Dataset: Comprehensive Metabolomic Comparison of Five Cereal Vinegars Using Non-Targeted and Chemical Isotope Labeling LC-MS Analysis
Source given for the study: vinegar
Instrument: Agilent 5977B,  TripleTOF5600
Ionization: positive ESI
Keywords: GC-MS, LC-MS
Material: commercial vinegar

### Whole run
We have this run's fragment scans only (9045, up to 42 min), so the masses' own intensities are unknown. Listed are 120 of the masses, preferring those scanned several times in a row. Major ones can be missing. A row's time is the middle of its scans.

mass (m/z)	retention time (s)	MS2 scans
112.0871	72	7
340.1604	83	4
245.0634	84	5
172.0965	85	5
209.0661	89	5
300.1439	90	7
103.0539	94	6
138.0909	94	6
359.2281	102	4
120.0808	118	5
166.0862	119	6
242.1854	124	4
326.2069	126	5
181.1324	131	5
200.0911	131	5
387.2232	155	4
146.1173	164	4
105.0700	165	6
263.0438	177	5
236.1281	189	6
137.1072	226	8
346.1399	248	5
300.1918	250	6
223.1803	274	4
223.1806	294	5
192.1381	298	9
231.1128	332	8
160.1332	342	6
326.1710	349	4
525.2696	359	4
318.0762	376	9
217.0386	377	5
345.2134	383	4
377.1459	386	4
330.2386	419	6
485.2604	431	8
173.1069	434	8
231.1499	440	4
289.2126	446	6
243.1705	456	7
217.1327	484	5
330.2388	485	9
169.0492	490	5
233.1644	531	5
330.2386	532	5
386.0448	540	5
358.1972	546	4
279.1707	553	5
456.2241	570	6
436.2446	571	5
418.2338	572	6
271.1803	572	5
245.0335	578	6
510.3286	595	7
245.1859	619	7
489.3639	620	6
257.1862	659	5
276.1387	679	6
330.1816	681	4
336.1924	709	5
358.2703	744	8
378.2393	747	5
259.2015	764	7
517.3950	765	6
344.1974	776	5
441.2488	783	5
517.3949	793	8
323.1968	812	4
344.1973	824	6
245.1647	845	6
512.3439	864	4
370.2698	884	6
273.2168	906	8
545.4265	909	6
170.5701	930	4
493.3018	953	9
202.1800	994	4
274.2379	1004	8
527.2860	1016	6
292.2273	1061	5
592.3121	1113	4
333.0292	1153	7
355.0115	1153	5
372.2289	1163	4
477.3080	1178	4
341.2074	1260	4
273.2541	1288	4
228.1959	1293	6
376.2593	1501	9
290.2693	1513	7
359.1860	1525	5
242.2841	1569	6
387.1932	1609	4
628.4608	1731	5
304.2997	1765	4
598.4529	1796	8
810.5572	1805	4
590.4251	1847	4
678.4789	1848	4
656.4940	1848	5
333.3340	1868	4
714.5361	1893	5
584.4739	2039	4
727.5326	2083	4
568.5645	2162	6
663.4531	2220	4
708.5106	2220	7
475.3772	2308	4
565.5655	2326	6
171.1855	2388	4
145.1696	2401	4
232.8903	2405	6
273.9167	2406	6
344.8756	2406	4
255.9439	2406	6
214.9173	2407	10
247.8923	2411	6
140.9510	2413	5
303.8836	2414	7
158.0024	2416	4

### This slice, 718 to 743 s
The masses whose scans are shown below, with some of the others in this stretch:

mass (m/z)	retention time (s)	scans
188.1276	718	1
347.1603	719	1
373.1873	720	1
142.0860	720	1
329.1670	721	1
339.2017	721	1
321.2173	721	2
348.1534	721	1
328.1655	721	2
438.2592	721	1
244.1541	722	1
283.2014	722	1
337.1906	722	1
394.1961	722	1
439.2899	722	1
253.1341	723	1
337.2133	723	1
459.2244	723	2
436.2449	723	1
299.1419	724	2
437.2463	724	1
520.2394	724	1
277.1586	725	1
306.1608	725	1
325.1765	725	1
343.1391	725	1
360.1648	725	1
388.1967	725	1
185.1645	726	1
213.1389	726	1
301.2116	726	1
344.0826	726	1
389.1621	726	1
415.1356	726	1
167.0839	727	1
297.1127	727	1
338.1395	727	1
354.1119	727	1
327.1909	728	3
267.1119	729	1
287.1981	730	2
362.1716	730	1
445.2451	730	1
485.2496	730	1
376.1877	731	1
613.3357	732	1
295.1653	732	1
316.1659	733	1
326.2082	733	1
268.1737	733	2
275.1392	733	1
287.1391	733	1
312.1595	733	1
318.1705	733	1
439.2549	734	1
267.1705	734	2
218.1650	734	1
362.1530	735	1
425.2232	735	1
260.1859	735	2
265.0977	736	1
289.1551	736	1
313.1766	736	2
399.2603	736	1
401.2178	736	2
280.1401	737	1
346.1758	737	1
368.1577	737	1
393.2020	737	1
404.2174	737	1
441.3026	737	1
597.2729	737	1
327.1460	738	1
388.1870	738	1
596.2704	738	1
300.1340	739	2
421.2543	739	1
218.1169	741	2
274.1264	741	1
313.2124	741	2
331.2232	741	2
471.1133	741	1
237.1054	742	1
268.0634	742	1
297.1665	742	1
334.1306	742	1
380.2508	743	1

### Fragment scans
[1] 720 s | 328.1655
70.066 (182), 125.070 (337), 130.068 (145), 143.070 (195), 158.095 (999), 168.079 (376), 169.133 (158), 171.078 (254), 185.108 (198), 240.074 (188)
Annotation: Ion C18H22N3O3+, likely [M+H]+ of C18H21N3O3; structure open. Class: Harmala alkaloids.
Annotated peaks: 70.066 = C4H8N+; 125.070 = C6H9N2O+; 143.070 = C7H11O3+; 168.079 = C9H12O3+•; 169.133 = C9H17N2O+; 185.108 = C12H13N2+
Possible structures for C18H21N3O3 [M+H]+ (probability): 0.17 CC1NC(C(=O)N2CCCC2C(=O)O)Cc2c1[nH]c1ccccc21 (in silico); 0.83 none of these

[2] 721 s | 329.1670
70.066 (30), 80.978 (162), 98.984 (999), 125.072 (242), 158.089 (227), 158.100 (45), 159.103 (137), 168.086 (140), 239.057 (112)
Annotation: Best ion formula, uncertain: C18H22N3O3+. What was isolated is the M+1 isotope of that ion.

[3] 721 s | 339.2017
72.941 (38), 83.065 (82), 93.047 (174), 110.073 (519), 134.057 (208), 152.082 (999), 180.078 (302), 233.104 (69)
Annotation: Ranked ion formulas (unconfirmed): C16H27N4O4+, score 0.14.

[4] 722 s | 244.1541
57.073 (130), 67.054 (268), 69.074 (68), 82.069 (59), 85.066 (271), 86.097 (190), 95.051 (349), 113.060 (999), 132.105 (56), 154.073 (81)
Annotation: Ion formula C12H22NO4+; adduct and structure open.
Annotated peaks: 67.054 = C5H7+; 85.066 = C5H9O+; 86.097 = C5H12N+; 113.060 = C6H9O2+

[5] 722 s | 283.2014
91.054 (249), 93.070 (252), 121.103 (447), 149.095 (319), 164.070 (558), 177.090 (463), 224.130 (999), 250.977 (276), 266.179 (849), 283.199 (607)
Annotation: Precursor loses C3H9N to 224.130. By mass alone: 93.070 C7H9+, 91.054 C7H7+. Commonly read as 91.054 (benzyl or tropylium), though other structures fit.

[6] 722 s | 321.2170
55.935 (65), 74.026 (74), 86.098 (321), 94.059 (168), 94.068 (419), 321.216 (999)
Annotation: Best ion formula, uncertain: C18H29N2O3+.

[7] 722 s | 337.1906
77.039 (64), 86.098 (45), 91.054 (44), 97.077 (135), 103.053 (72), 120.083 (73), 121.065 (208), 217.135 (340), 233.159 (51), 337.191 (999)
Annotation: Ion formula C21H25N2O2+; adduct and structure open.
Annotated peaks: 77.039 = C6H5+; 91.054 = C7H7+; 97.077 = C5H9N2+; 121.065 = C8H9O+; 217.135 = C13H17N2O+; 337.191 = precursor

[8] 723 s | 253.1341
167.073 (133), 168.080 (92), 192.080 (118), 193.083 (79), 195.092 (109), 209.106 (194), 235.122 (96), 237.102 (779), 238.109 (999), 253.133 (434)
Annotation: Ion C16H17N2O+, likely [M+H]+ of C16H16N2O; structure open.
Annotated peaks: 167.073 = C12H9N+•; 168.080 = C12H10N+ (loss of C4H7NO); 192.080 = C14H10N+ (loss of C2H7NO); 195.092 = C13H11N2+ (loss of C3H6O); 209.106 = C14H13N2+ (loss of C2H4O); 235.122 = C16H15N2+ (loss of H2O); 237.102 = C15H13N2O+ (loss of CH4); 238.109 = C15H14N2O+•; 253.133 = precursor

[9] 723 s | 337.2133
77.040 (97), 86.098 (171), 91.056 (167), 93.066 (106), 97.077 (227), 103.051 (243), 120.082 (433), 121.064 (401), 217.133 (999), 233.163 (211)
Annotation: By mass alone: 120.082 C8H10N+, 97.077 C5H9N2+, 86.098 C5H12N+, 77.040 C6H5+. Commonly read as 120.082 (phenylalanine immonium), 86.098 (leucine or isoleucine immonium), though other structures fit.

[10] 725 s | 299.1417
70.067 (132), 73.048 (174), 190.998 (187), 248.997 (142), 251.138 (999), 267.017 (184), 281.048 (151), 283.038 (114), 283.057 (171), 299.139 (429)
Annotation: Precursor loses CH4S to 251.138.

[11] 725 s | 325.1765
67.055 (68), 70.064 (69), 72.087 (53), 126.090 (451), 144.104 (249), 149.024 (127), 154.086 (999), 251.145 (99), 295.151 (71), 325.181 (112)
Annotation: By mass alone: 70.064 C4H8N+, 67.055 C5H7+.

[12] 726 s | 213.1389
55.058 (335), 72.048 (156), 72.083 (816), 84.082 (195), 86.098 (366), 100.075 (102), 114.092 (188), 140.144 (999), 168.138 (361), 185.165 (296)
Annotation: By mass alone: 86.098 C5H12N+. Commonly read as 86.098 (leucine or isoleucine immonium), though other structures fit.

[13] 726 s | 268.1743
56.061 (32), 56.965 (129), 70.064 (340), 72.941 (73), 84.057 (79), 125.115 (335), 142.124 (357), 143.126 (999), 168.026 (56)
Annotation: Best ion formula, uncertain: C14H23N2O3+. What was isolated is the M+1 isotope of that ion.

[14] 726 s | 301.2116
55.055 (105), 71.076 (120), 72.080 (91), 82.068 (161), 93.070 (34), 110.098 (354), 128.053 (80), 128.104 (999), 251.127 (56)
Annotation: Best ion formula, uncertain: C15H29N2O4+. Some main peaks are unassigned, so the spectrum may be mixed.

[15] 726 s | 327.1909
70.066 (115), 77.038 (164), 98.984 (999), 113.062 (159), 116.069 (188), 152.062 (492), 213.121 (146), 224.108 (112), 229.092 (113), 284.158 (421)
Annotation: Best ion formula, uncertain: C16H27N2O5+. This spectrum alone may not be enough to confirm it.

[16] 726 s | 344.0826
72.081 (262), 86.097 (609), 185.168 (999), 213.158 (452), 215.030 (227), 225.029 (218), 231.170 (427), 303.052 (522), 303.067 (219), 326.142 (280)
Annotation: By mass alone: 86.097 C5H12N+, 72.081 C4H10N+. Commonly read as 86.097 (leucine or isoleucine immonium), though other structures fit.

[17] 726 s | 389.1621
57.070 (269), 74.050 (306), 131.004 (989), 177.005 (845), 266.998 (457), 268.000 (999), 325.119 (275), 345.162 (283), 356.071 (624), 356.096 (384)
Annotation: By mass alone: 57.070 C4H9+.

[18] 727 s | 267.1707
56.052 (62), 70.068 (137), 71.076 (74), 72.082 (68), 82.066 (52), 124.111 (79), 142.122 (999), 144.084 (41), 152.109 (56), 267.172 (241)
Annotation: Ion C14H23N2O3+, likely [M+H]+ of C14H22N2O3; structure open.
Annotated peaks: 82.066 = C5H8N+; 124.111 = C8H14N+; 142.122 = C8H16NO+; 267.172 = precursor
Possible structures for C14H22N2O3 [M+H]+ (probability): 0.30 CC(C)C1C(=O)N2CCCC2C(=O)N1C1CCOC1; 0.03 CC(C)C(=O)C1CCCN1C(=O)C1CCCC(=O)N1 (in silico); 0.67 none of these

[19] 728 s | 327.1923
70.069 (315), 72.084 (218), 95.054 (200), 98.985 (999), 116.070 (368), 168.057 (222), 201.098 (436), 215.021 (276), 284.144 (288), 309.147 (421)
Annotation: By mass alone: 116.070 C5H10NO2+.

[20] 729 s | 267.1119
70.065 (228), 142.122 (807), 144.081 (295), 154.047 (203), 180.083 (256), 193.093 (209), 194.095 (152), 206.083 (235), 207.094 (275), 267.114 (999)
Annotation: Best ion formula, uncertain: C16H15N2O2+.

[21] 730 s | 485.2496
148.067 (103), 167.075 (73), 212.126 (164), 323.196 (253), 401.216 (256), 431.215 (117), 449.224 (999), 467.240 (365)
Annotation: Precursor loses H2O to 467.240, C6H10O5 to 323.196.

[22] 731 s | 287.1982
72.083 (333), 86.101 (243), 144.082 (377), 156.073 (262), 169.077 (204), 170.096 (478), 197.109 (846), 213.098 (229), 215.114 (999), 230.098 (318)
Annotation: Unknown.

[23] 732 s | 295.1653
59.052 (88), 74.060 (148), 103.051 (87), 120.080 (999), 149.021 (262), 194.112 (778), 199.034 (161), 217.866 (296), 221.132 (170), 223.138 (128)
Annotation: Ion C15H23N2O4+, likely [M+H]+ of C15H22N2O4; structure open.

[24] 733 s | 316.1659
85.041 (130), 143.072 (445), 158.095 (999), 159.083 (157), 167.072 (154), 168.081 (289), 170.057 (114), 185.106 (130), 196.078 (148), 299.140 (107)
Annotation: Best ion formula, uncertain: C17H22N3O3+.

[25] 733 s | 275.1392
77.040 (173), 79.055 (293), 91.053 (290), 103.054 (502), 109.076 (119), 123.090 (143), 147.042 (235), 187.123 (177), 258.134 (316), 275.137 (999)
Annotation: By mass alone: 109.076 C6H9N2+, 103.054 C8H7+, 79.055 C6H7+, 77.040 C6H5+.

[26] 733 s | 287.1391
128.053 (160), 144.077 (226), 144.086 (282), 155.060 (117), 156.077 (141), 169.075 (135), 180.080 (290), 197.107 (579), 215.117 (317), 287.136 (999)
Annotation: Ranked ion formulas (unconfirmed): C16H19N2O3+, score 0.73. The first would be C16H18N2O3 as [M+H]+. Assuming C16H19N2O3+: fragment formulas: 215.117 C13H15N2O+, 197.107 C13H13N2+, 180.080 C13H10N+, 169.075 C11H9N2+, 155.060 C10H7N2+.

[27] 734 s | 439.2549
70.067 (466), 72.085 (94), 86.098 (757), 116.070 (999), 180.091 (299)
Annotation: Ion C21H35N4O6+, likely [M+H]+ of C21H34N4O6; structure open. A better scan would help confirm this.
Annotated peaks: 116.070 = C5H10NO2+; 180.091 = C9H12N2O2+•

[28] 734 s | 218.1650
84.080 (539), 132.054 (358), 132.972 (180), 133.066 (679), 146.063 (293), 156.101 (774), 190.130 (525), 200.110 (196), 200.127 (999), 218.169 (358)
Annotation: By mass alone: 84.080 C5H10N+. Commonly read as 84.080 (lysine or pipecolate immonium), though other structures fit.

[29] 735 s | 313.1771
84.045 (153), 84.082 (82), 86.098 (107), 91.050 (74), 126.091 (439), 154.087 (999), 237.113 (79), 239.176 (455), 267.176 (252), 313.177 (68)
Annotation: Precursor loses C2H2O3 to 239.176. By mass alone: 154.087 C8H12NO2+, 84.082 C5H10N+, 84.045 C4H6NO+. Commonly read as 84.045 (glutamate or glutamine fragment), though other structures fit. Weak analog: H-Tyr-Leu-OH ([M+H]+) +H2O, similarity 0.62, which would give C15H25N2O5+.

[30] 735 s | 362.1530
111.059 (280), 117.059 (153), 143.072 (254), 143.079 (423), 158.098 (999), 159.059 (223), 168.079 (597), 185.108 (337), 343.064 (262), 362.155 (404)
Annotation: Best ion formula, uncertain: C18H24N3O3S+.
Annotated peaks: 143.072 = C10H9N+•; 158.098 = C11H12N+; 159.059 = C6H11N2OS+; 168.079 = C9H12O3+•; 185.108 = C12H13N2+; 362.155 = precursor
Possible structures for C18H23N3O3S [M+H]+ (probability): 0.10 CSCCC(NC(=O)C1Cc2c([nH]c3ccccc23)C(C)N1)C(=O)O (in silico); 0.90 none of these

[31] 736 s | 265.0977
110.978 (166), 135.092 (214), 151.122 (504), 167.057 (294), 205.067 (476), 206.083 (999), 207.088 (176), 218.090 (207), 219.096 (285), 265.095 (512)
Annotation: No annotation.

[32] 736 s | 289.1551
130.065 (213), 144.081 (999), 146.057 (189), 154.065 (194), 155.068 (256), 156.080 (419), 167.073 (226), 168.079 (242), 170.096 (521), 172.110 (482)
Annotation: Ion C16H21N2O3+, likely [M+H]+ of C16H20N2O3; structure open.
Annotated peaks: 130.065 = C9H8N+; 144.081 = C10H10N+; 154.065 = C11H8N+; 156.080 = C11H10N+; 167.073 = C12H9N+•; 168.079 = C9H12O3+•; 170.096 = C12H12N+

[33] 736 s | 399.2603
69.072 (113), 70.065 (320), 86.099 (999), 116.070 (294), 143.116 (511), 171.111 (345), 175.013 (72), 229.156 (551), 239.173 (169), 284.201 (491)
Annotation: Ion formula C19H35N4O5+; adduct and structure open.

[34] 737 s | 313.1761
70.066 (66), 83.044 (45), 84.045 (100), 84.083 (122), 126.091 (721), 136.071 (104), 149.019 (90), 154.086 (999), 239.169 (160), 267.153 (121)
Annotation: Best ion formula, uncertain: C15H25N2O5+. Another ion of the same compound would help confirm this.
Annotated peaks: 84.045 = C4H6NO+; 126.091 = C7H12NO+; 149.019 = C3H5N2O5+; 154.086 = C8H12NO2+

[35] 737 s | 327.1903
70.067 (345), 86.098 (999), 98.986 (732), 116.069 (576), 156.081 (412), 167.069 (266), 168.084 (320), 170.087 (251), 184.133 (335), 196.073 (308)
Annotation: Ion formula C16H27N2O5+; adduct and structure open. A better scan would help confirm this.

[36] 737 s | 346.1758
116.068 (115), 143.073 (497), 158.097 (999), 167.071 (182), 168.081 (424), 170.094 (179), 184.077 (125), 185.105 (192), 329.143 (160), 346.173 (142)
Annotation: By mass alone: 158.097 C11H12N+.

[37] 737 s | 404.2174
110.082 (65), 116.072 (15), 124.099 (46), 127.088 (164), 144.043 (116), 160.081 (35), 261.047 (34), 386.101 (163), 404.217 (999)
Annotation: Best ion formula, uncertain: C19H31N3NaO5+. Another ion of the same compound would help confirm this.
Annotated peaks: 127.088 = C6H11N2O+; 144.043 = C7H7NNaO+; 261.047 = C10H10N2NaO5+; 404.217 = precursor

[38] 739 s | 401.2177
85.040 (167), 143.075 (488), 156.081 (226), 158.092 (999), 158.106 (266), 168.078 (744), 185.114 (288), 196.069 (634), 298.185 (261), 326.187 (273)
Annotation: Precursor loses C2H5NO2 to 326.187. By mass alone: 158.092 C6H12N3O2+, 156.081 C11H10N+, 85.040 C3H5N2O+.

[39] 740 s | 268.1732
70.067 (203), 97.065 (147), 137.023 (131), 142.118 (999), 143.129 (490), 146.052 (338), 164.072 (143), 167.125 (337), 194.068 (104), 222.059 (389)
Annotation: Best ion formula, uncertain: C14H23N2O3+. What was isolated is the M+1 isotope of that ion.

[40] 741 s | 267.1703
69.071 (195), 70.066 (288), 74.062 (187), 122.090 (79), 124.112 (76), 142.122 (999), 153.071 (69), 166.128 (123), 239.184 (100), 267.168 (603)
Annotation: By mass alone: 70.066 C4H8N+, 69.071 C5H9+. Commonly read as 70.066 (proline immonium), though other structures fit. Ranked ion formulas (unconfirmed): C14H23N2O3+, score 0.40.

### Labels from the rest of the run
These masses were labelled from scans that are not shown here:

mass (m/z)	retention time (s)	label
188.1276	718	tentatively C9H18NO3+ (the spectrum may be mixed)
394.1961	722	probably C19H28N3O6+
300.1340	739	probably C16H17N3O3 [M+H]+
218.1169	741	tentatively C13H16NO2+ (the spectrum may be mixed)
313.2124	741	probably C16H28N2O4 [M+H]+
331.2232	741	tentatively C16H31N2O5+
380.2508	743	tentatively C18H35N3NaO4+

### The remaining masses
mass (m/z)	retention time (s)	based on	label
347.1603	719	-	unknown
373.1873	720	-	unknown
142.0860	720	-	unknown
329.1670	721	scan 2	perhaps an isotope peak of C18H22N3O3+
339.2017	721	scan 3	unknown
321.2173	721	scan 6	tentatively C18H29N2O3+
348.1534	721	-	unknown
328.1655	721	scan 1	probably C18H21N3O3 [M+H]+
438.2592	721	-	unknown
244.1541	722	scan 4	C12H22NO4+
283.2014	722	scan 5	unknown
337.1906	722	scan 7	C21H25N2O2+
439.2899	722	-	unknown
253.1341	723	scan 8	probably C16H16N2O [M+H]+
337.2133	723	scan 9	unknown
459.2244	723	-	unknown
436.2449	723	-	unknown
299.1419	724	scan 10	unknown
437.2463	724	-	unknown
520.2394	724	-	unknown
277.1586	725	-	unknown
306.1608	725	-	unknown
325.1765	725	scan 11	unknown
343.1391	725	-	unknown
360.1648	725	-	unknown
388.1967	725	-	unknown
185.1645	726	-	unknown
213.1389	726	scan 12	unknown
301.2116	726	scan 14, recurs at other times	tentatively C15H29N2O4+ (the spectrum may be mixed) (perhaps background, or a peak's tail)
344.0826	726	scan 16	unknown
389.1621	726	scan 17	unknown
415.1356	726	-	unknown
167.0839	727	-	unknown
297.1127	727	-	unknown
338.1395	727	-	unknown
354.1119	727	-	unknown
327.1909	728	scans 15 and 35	tentatively C16H27N2O5+
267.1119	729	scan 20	tentatively C16H15N2O2+
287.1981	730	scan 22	unknown
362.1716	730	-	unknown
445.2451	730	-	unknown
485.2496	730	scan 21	unknown
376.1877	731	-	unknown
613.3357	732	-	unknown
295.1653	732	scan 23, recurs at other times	probably C15H22N2O4 [M+H]+ (perhaps background, or a peak's tail)
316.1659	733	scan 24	tentatively C17H22N3O3+
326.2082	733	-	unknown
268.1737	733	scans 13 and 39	perhaps an isotope peak of C14H23N2O3+
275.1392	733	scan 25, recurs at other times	unknown (perhaps background, or a peak's tail)
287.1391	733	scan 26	unknown
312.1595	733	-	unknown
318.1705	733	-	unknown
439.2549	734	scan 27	probably C21H34N4O6 [M+H]+
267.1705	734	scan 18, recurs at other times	probably C14H22N2O3 [M+H]+ (perhaps background, or a peak's tail)
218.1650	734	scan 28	unknown
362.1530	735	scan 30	tentatively C18H24N3O3S+
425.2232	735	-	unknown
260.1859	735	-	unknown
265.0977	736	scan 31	unknown
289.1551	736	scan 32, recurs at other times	probably C16H20N2O3 [M+H]+ (perhaps background, or a peak's tail)
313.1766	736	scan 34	tentatively C15H25N2O5+
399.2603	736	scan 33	probably C19H35N4O5+
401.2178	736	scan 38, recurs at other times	unknown (perhaps background, or a peak's tail)
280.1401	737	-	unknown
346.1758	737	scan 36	unknown
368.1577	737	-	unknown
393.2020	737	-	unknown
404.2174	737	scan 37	tentatively C19H31N3NaO5+
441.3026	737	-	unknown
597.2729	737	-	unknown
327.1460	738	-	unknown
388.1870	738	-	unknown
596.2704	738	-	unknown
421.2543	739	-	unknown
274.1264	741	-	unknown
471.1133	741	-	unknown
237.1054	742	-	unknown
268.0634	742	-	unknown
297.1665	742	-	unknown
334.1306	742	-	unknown